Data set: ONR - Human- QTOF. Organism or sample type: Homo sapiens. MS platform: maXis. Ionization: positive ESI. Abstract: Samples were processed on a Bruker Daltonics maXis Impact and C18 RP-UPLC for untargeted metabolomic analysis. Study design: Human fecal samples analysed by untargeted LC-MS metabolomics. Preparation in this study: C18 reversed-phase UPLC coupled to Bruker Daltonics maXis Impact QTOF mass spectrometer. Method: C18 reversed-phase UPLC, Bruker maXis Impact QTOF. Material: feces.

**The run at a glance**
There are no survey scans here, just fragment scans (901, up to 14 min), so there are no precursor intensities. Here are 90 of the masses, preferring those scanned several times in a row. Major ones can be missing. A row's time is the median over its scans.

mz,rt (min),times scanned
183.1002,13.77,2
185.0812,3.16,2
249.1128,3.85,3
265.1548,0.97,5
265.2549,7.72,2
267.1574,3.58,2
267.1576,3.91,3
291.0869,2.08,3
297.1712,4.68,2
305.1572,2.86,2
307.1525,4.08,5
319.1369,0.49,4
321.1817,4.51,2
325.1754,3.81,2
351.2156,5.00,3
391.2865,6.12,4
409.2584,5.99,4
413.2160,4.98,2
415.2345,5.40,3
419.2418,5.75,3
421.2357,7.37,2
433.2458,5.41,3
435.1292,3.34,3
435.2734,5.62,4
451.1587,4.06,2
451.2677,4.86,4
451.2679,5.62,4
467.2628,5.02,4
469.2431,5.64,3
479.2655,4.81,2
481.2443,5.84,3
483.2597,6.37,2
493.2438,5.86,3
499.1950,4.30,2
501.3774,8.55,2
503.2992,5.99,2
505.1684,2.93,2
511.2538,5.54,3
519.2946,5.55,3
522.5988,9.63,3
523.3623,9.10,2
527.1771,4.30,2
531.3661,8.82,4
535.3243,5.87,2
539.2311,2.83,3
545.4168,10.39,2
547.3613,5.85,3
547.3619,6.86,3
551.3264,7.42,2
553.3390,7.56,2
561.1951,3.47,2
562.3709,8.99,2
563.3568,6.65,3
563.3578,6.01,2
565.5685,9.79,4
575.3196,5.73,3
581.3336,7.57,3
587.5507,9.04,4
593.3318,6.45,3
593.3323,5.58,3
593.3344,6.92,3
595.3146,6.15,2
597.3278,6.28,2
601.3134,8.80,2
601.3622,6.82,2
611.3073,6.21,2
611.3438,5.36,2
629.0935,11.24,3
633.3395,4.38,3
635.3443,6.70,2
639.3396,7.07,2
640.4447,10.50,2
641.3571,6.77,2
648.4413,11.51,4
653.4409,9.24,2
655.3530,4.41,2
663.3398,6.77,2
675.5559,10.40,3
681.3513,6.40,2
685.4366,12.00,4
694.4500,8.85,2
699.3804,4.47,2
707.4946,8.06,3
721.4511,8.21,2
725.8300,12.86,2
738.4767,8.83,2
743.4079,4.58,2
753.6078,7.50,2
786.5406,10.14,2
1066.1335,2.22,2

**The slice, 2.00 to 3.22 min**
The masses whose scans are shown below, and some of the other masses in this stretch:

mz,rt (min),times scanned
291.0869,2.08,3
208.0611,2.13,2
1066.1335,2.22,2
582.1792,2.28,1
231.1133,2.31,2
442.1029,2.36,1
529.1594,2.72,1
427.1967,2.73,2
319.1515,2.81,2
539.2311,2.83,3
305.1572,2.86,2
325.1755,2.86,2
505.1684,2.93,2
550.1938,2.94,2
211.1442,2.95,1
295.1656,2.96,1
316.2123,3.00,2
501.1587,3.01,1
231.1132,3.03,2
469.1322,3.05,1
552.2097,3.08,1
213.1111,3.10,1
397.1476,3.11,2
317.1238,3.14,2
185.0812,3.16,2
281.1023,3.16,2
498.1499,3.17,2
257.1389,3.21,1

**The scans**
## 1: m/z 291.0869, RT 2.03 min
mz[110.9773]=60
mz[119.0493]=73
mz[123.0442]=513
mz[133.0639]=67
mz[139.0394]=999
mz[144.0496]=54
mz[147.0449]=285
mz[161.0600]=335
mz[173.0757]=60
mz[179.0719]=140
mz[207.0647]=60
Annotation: Neutral formula C15H14O6 ([M+H]+); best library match epicatechin, SMILES c1cc(C2Oc3cc(O)cc(O)c3CC2O)cc(O)c1O. Could also be 3`,4,4`,5,7-Pentahydroxyflavan (Oc1cc(O)c2c(c1)OC(c1ccc(O)c(O)c1)CC2O). (Phenylpropanoids and polyketides / Flavonoids).
Fragment ions: m/z 207.0647 C11H11O4+ loss of C4H4O2; m/z 179.0719 C10H11O3+ loss of C5H4O3; m/z 161.0600 C10H9O2+ loss of C5H6O4; m/z 147.0449 C9H7O2+ loss of C6H8O4; m/z 139.0394 C7H7O3+ loss of C8H8O3; m/z 123.0442 C7H7O2+ loss of C8H8O4; m/z 119.0493 C8H7O+ loss of C7H8O5

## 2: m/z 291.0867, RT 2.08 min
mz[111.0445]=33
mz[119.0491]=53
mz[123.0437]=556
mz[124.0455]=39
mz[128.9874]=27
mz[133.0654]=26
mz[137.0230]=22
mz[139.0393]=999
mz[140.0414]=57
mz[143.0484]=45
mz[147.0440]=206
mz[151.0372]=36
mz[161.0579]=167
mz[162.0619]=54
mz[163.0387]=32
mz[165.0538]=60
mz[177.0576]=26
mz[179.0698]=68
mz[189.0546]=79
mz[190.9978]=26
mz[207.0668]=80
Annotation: Neutral formula C15H14O6 ([M+H]+); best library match epicatechin, SMILES Oc1cc(O)c2c(c1)OC(c1ccc(O)c(O)c1)C(O)C2. The isomer 3`,4,4`,5,7-Pentahydroxyflavan (Oc1cc(O)c2c(c1)OC(c1ccc(O)c(O)c1)CC2O) fits about as well. Class: Phenylpropanoids and polyketides / Flavonoids.
Fragment ions: m/z 207.0668 C11H11O4+ loss of C4H4O2; m/z 189.0546 C11H9O3+ loss of C4H6O3; m/z 179.0698 C10H11O3+ loss of C5H4O3; m/z 177.0576 C10H9O3+ loss of C5H6O3; m/z 165.0538 C9H9O3+ loss of C6H6O3; m/z 163.0387 C9H7O3+ loss of C6H8O3; m/z 147.0440 C9H7O2+ loss of C6H8O4; m/z 143.0484 C10H7O+ loss of C5H8O5; m/z 139.0393 C7H7O3+ loss of C8H8O3; m/z 137.0230 C7H5O3+ loss of C8H10O3; m/z 133.0654 C9H9O+ loss of C6H6O5; m/z 123.0437 C7H7O2+ loss of C8H8O4; m/z 119.0491 C8H7O+ loss of C7H8O5; m/z 111.0445 C6H7O2+ loss of C9H8O4

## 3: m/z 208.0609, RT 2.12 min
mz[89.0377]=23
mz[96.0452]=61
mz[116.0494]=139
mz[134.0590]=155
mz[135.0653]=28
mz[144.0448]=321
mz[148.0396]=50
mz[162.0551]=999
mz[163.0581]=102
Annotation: Likely formula C10H9NO4 ([M+H]+, ion C10H10NO4+). Class: Indoles and derivatives.
Candidates for C10H9NO4 [M+H]+, with the chance of each: 2-(7-hydroxy-2-oxo-1,3-dihydroindol-3-yl)acetic acid, O=C(O)CC1C(=O)Nc2c(O)cccc21 0.14; 2-(6-hydroxy-2-oxo-1,3-dihydroindol-3-yl)acetic acid, O=C(O)CC1C(=O)Nc2cc(O)ccc21 0.05; 2-(5-hydroxy-2-oxo-1,3-dihydroindol-3-yl)acetic acid, O=C(O)CC1C(=O)Nc2ccc(O)cc21 (in silico) 0.03; something else 0.78
Fragment ions: m/z 162.0551 C9H8NO2+ loss of CH2O2; m/z 148.0396 C8H6NO2+ loss of C2H4O2; m/z 144.0448 C9H6NO+ loss of CH2O2 + H2O; m/z 134.0590 C8H8NO+ loss of C2H2O3; m/z 116.0494 C8H6N+ loss of C2H4O4; m/z 96.0452 C5H6NO+ loss of C5H4O3

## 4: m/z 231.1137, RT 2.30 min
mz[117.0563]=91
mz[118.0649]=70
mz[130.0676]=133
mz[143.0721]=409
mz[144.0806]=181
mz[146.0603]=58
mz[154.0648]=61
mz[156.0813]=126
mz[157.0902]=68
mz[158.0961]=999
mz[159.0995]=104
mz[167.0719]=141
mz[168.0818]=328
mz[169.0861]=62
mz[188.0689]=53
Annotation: [M+H]+ of Tetrahydroharman-3-carboxylic acid (C13H14N2O2); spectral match. CC1NC(C(=O)O)Cc2c1[nH]c1ccccc21. Belongs to Alkaloids and derivatives / Harmala alkaloids.
Fragment ions: m/z 168.0818 C12H10N+ loss of CH5NO2; m/z 158.0961 C11H12N+ loss of C2H3NO2; m/z 156.0813 C11H10N+ loss of C2H5NO2; m/z 154.0648 C11H8N+ loss of C2H7NO2; m/z 146.0603 C9H8NO+ loss of C4H7NO; m/z 144.0806 C10H10N+ loss of C3H5NO2; m/z 130.0676 C9H8N+ indolylmethyl (quinolinium); m/z 118.0649 C8H8N+ loss of C5H7NO2

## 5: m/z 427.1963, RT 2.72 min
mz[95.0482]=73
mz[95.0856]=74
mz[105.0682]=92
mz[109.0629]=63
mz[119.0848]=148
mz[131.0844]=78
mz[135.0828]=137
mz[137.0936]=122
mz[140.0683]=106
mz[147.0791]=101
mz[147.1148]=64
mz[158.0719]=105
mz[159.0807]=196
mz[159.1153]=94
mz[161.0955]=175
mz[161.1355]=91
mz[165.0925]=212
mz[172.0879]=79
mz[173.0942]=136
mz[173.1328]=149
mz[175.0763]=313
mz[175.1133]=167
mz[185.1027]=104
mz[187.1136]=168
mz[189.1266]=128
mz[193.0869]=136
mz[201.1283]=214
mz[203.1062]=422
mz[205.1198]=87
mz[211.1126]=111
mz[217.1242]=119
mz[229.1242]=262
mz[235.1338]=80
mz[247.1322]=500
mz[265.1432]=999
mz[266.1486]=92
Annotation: Likely formula C21H30O9 ([M+H]+, ion C21H31O9+).
Fragment ions: m/z 265.1432 C15H21O4+ loss of C6H10O5; m/z 247.1322 C15H19O3+ loss of C6H12O6; m/z 235.1338 C14H19O3+ loss of C7H12O6; m/z 229.1242 C15H17O2+ loss of C6H14O7; m/z 217.1242 C14H17O2+; m/z 211.1126 C15H15O+; m/z 203.1062 C13H15O2+; m/z 201.1283 C14H17O+; m/z 193.0869 C11H13O3+; m/z 189.1266 C13H17O+; m/z 187.1136 C13H15O+; m/z 175.1133 C12H15O+; m/z 175.0763 C11H11O2+; m/z 173.1328 C13H17+; m/z 165.0925 C10H13O2+; m/z 161.0955 C11H13O+; m/z 159.0807 C11H11O+; m/z 135.0828 C9H11O+; m/z 131.0844 C10H11+; m/z 119.0848 C9H11+; m/z 95.0856 C7H11+; m/z 95.0482 C6H7O+

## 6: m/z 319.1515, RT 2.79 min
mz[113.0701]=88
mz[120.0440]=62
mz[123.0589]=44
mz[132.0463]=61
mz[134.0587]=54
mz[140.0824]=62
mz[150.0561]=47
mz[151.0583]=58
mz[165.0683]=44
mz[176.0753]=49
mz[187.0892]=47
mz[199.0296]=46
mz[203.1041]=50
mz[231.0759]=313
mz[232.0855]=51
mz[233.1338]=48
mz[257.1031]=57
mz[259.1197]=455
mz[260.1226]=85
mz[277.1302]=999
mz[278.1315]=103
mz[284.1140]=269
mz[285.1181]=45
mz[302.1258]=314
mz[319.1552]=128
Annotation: Tentative composition C14H19N6O3+.
Fragment ions: m/z 319.1552 precursor; m/z 302.1258 C14H16N5O3+ loss of NH3; m/z 284.1140 C14H14N5O2+ loss of H2O + NH3; m/z 277.1302 C13H17N4O3+ loss of CH2N2; m/z 259.1197 C13H15N4O2+ loss of CH4N2O; m/z 257.1031 C13H13N4O2+ loss of CH6N2O; m/z 232.0855 C10H10N5O2+ loss of C4H9NO; m/z 231.0759 C12H11N2O3+ loss of C2H8N4; m/z 203.1041 C9H11N6+ loss of C5H8O3; m/z 187.0892 C11H11N2O+ loss of C3H8N4O2; m/z 165.0683 C8H9N2O2+ loss of C6H10N4O; m/z 150.0561 C8H8NO2+ loss of C6H11N5O; m/z 140.0824 C6H10N3O+ loss of C8H9N3O2; m/z 132.0463 C8H6NO+ loss of C6H13N5O2; m/z 120.0440 C7H6NO+ loss of C7H13N5O2

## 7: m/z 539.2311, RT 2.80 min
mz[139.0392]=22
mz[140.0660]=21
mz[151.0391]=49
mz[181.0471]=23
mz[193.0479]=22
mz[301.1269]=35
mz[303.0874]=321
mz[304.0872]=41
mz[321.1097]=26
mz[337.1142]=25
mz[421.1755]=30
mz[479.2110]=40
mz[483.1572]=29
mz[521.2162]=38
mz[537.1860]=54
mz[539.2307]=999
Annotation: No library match. No formula scored well. Neutral losses: H2O to 521.2162, C2H4O2 to 479.2110.

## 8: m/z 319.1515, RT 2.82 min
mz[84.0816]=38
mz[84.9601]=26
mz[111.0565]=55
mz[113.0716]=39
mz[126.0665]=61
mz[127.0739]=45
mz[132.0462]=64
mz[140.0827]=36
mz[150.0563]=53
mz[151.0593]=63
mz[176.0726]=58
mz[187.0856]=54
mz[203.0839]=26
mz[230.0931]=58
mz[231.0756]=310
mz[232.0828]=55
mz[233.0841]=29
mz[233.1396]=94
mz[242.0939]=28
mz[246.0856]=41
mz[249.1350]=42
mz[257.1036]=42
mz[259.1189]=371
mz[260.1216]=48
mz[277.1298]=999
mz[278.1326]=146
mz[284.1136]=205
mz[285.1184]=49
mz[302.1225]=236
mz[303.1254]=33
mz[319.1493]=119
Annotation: Tentative composition C14H19N6O3+.
Fragment ions: m/z 319.1493 precursor; m/z 284.1136 C14H14N5O2+ loss of H2O + NH3; m/z 277.1298 C13H17N4O3+ loss of CH2N2; m/z 259.1189 C13H15N4O2+ loss of CH4N2O; m/z 257.1036 C13H13N4O2+ loss of CH6N2O; m/z 249.1350 C12H17N4O2+ loss of C2H2N2O; m/z 232.0828 C10H10N5O2+ loss of C4H9NO; m/z 231.0756 C12H11N2O3+ loss of C2H8N4; m/z 230.0931 C12H12N3O2+ loss of C2H7N3O; m/z 176.0726 C10H10NO2+ loss of C4H9N5O; m/z 150.0563 C8H8NO2+ loss of C6H11N5O; m/z 132.0462 C8H6NO+ loss of C6H13N5O2; m/z 126.0665 C5H8N3O+ loss of C9H11N3O2; m/z 111.0565 C5H7N2O+

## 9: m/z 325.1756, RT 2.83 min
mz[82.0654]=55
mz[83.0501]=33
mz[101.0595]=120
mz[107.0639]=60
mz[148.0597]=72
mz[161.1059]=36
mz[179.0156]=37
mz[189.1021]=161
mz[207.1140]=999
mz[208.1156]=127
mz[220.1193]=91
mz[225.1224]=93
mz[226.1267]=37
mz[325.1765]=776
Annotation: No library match. Ranked ion formulas (unconfirmed): C16H25N2O5+, score 0.19.

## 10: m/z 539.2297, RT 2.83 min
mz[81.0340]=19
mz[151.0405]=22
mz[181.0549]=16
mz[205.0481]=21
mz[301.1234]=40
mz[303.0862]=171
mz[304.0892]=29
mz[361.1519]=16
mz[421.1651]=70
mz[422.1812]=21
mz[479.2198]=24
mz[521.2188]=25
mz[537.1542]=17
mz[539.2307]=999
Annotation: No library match. Ranked ion formulas (unconfirmed): C25H35N2O11+, score 0.10. Neutral losses: H2O to 521.2188.

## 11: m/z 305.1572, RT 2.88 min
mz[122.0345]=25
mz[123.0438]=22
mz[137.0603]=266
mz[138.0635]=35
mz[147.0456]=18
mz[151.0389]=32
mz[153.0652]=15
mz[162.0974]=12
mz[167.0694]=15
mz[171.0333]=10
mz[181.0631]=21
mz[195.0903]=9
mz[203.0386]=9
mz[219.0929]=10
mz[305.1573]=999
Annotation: Tentatively Hexaethylene glycol, OCCOCCOCCOCCOCCOCCO (C12H26O7, [M+Na]+). This ion alone may not settle the call.
Fragment ions: m/z 305.1573 precursor; m/z 137.0603 C8H9O2+

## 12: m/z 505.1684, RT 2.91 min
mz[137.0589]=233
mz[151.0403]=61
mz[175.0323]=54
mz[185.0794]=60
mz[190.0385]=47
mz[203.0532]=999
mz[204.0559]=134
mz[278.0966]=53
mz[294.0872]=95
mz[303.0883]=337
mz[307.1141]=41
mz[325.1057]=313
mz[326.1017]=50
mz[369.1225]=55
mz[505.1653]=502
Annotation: [M+Na]+ of C23H30O11; a weak lead is Hovetrichoside A, COc1cc(C(CO)C(OC2OC(CO)C(O)C(O)C2O)c2ccc(O)c(OC)c2)ccc1O or something close to it. Class: Stilbenes.
Fragment ions: m/z 505.1653 precursor; m/z 369.1225 C17H21O9+ loss of C6H9NaO2; m/z 325.1057 C17H18NaO5+ loss of C6H12O6; m/z 203.0532 C6H12NaO6+; m/z 185.0794 C7H14NaO4+; m/z 151.0403 C8H7O3+

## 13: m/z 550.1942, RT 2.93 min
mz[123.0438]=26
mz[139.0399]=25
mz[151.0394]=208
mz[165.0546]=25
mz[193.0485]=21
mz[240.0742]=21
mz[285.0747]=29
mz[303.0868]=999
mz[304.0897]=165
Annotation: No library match. Ranked ion formulas (unconfirmed): C26H32NO12+, score 0.47.

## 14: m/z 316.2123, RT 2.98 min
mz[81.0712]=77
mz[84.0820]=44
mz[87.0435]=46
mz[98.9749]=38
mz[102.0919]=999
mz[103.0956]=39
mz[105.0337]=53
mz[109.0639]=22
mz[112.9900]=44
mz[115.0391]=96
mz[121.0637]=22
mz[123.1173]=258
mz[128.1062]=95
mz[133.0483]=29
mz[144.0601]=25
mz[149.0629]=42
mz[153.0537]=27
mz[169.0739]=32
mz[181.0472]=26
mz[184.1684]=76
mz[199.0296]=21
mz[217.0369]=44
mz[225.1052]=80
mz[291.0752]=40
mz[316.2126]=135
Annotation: Likely formula C16H29NO5 ([M+H]+, ion C16H30NO5+). Class: Fatty Acyls.
Candidates for C16H29NO5 [M+H]+, with the chance of each: COC(=O)CCC(=O)OCCN1C(C)(C)CC(O)CC1(C)C 0.11; CC1(C)CC(OC(=O)CCCC(=O)O)CC(C)(C)N1CCO (in silico) 0.03; COC(=O)CCC(=O)OC1CC(C)(C)N(CCO)C(C)(C)C1 (in silico) 0.03; something else 0.83
Fragment ions: m/z 316.2126 precursor; m/z 128.1062 C7H14NO+ loss of C9H16O4; m/z 123.1173 C9H15+ loss of C7H15NO5; m/z 115.0391 C5H7O3+; m/z 105.0337 C7H5O+; m/z 102.0919 C5H12NO+; m/z 87.0435 C4H7O2+; m/z 84.0820 C5H10N+; m/z 81.0712 C6H9+

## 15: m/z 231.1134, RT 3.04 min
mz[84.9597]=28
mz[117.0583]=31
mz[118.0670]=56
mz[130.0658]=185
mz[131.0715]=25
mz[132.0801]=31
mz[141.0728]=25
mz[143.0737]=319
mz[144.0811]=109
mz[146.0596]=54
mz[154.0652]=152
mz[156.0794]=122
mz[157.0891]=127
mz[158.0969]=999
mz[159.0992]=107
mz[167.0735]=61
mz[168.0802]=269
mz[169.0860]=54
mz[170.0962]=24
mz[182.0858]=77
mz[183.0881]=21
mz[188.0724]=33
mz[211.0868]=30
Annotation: C13H14N2O2, seen as [M+H]+. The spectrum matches Tetrahydroharman-3-carboxylic acid, CC1NC(C(=O)O)Cc2c1[nH]c1ccccc21 (MSI level 2). Compound class: Harmala alkaloids.
Fragment ions: m/z 188.0724 C11H10NO2+ loss of C2H5N; m/z 170.0962 C12H12N+ loss of CH3NO2; m/z 168.0802 C12H10N+ loss of CH5NO2; m/z 158.0969 C11H12N+ loss of C2H3NO2; m/z 154.0652 C11H8N+ loss of C2H7NO2; m/z 146.0596 C9H8NO+ loss of C4H7NO; m/z 144.0811 C10H10N+ loss of C3H5NO2; m/z 130.0658 C9H8N+ indolylmethyl (quinolinium); m/z 118.0670 C8H8N+ loss of C5H7NO2

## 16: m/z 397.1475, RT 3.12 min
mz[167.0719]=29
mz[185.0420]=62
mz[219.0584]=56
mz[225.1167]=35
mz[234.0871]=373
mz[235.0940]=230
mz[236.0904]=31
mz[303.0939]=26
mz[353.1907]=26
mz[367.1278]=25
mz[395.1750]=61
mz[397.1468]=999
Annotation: [M+Na]+ of C17H26O9; a weak lead is Dihydrosyringin, COc1cc(CCCO)cc(OC)c1OC1OC(CO)C(O)C(O)C1O or something close to it. Class: Organooxygen compounds.
Fragment ions: m/z 397.1468 precursor; m/z 235.0940 C11H16NaO4+ loss of C6H10O5; m/z 185.0420 C6H10NaO5+; m/z 167.0719 C9H11O3+

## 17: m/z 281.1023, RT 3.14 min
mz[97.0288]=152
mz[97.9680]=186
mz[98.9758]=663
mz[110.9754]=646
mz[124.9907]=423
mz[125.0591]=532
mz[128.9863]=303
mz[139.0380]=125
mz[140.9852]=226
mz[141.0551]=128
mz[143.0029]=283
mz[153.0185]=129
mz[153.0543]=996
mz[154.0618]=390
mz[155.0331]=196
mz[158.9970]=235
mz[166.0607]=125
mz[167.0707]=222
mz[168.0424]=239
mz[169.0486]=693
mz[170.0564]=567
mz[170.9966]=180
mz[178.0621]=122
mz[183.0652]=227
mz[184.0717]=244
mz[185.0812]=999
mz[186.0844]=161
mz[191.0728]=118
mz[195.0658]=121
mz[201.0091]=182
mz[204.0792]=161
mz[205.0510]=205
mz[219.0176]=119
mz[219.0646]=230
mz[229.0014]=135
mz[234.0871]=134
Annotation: Likely formula C14H16O6 ([M+H]+, ion C14H17O6+).
Candidates for C14H16O6 [M+H]+, with the chance of each: COc1cc(OC2C=C(C)C(=O)O2)cc(OC)c1OC (in silico) 0.10; something else 0.90
Fragment ions: m/z 219.0646 C12H11O4+ loss of C2H6O2; m/z 205.0510 C11H9O4+ loss of C3H8O2; m/z 195.0658 C10H11O4+ loss of C4H6O2; m/z 191.0728 C11H11O3+ loss of C3H6O3; m/z 185.0812 C9H13O4+ loss of C5H4O2; m/z 183.0652 C9H11O4+ loss of C5H6O2; m/z 169.0486 C8H9O4+ loss of C6H8O2; m/z 167.0707 C9H11O3+ loss of C5H6O3; m/z 155.0331 C7H7O4+ loss of C7H10O2; m/z 153.0543 C8H9O3+ loss of C6H8O3; m/z 153.0185 C7H5O4+ loss of C7H12O2; m/z 141.0551 C7H9O3+ loss of C7H8O3; m/z 139.0380 C7H7O3+ loss of C7H10O3; m/z 125.0591 C7H9O2+ loss of C7H8O4; m/z 97.0288 C5H5O2+ loss of C9H12O4

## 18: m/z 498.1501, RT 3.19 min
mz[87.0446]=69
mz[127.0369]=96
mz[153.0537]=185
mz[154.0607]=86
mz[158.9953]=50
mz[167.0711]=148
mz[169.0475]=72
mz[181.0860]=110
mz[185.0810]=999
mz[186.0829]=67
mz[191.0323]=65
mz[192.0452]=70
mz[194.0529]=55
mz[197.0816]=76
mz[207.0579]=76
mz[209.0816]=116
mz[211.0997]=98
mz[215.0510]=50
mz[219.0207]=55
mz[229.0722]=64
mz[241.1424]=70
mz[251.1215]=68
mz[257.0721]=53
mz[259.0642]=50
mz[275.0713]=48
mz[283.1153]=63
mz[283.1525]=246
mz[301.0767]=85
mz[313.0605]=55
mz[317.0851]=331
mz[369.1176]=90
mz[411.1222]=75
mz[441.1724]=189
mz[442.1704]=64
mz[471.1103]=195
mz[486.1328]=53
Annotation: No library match. No formula scored well. Low-mass fragments fit 87.0446 C4H7O2+.

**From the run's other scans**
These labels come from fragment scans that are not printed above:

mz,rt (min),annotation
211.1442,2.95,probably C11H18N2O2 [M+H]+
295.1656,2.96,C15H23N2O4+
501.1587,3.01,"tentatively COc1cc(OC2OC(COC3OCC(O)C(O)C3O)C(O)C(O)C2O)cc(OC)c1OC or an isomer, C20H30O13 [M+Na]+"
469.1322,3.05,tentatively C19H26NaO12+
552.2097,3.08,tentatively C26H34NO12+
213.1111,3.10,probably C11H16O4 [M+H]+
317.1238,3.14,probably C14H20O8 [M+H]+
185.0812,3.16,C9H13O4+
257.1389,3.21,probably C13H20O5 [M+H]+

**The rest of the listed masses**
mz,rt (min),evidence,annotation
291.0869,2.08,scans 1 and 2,"putatively epicatechin or an isomer, C15H14O6 [M+H]+"
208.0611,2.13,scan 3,probably C10H9NO4 [M+H]+
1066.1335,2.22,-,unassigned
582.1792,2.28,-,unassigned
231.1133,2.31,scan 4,"putatively Tetrahydroharman-3-carboxylic acid, C13H14N2O2 [M+H]+"
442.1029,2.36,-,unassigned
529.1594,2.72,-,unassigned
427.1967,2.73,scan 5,probably C21H30O9 [M+H]+
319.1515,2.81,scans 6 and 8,tentatively C14H19N6O3+
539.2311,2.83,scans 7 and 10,unassigned
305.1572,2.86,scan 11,"tentatively Hexaethylene glycol, C12H26O7 [M+Na]+, usually a lab contaminant"
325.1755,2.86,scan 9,unassigned
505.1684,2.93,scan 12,"tentatively Hovetrichoside A or an isomer, C23H30O11 [M+Na]+"
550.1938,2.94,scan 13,unassigned
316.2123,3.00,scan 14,probably C16H29NO5 [M+H]+
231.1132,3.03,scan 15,"putatively Tetrahydroharman-3-carboxylic acid, C13H14N2O2 [M+H]+"
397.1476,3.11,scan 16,"tentatively Dihydrosyringin or an isomer, C17H26O9 [M+Na]+"
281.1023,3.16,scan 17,probably C14H16O6 [M+H]+
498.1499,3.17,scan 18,unassigned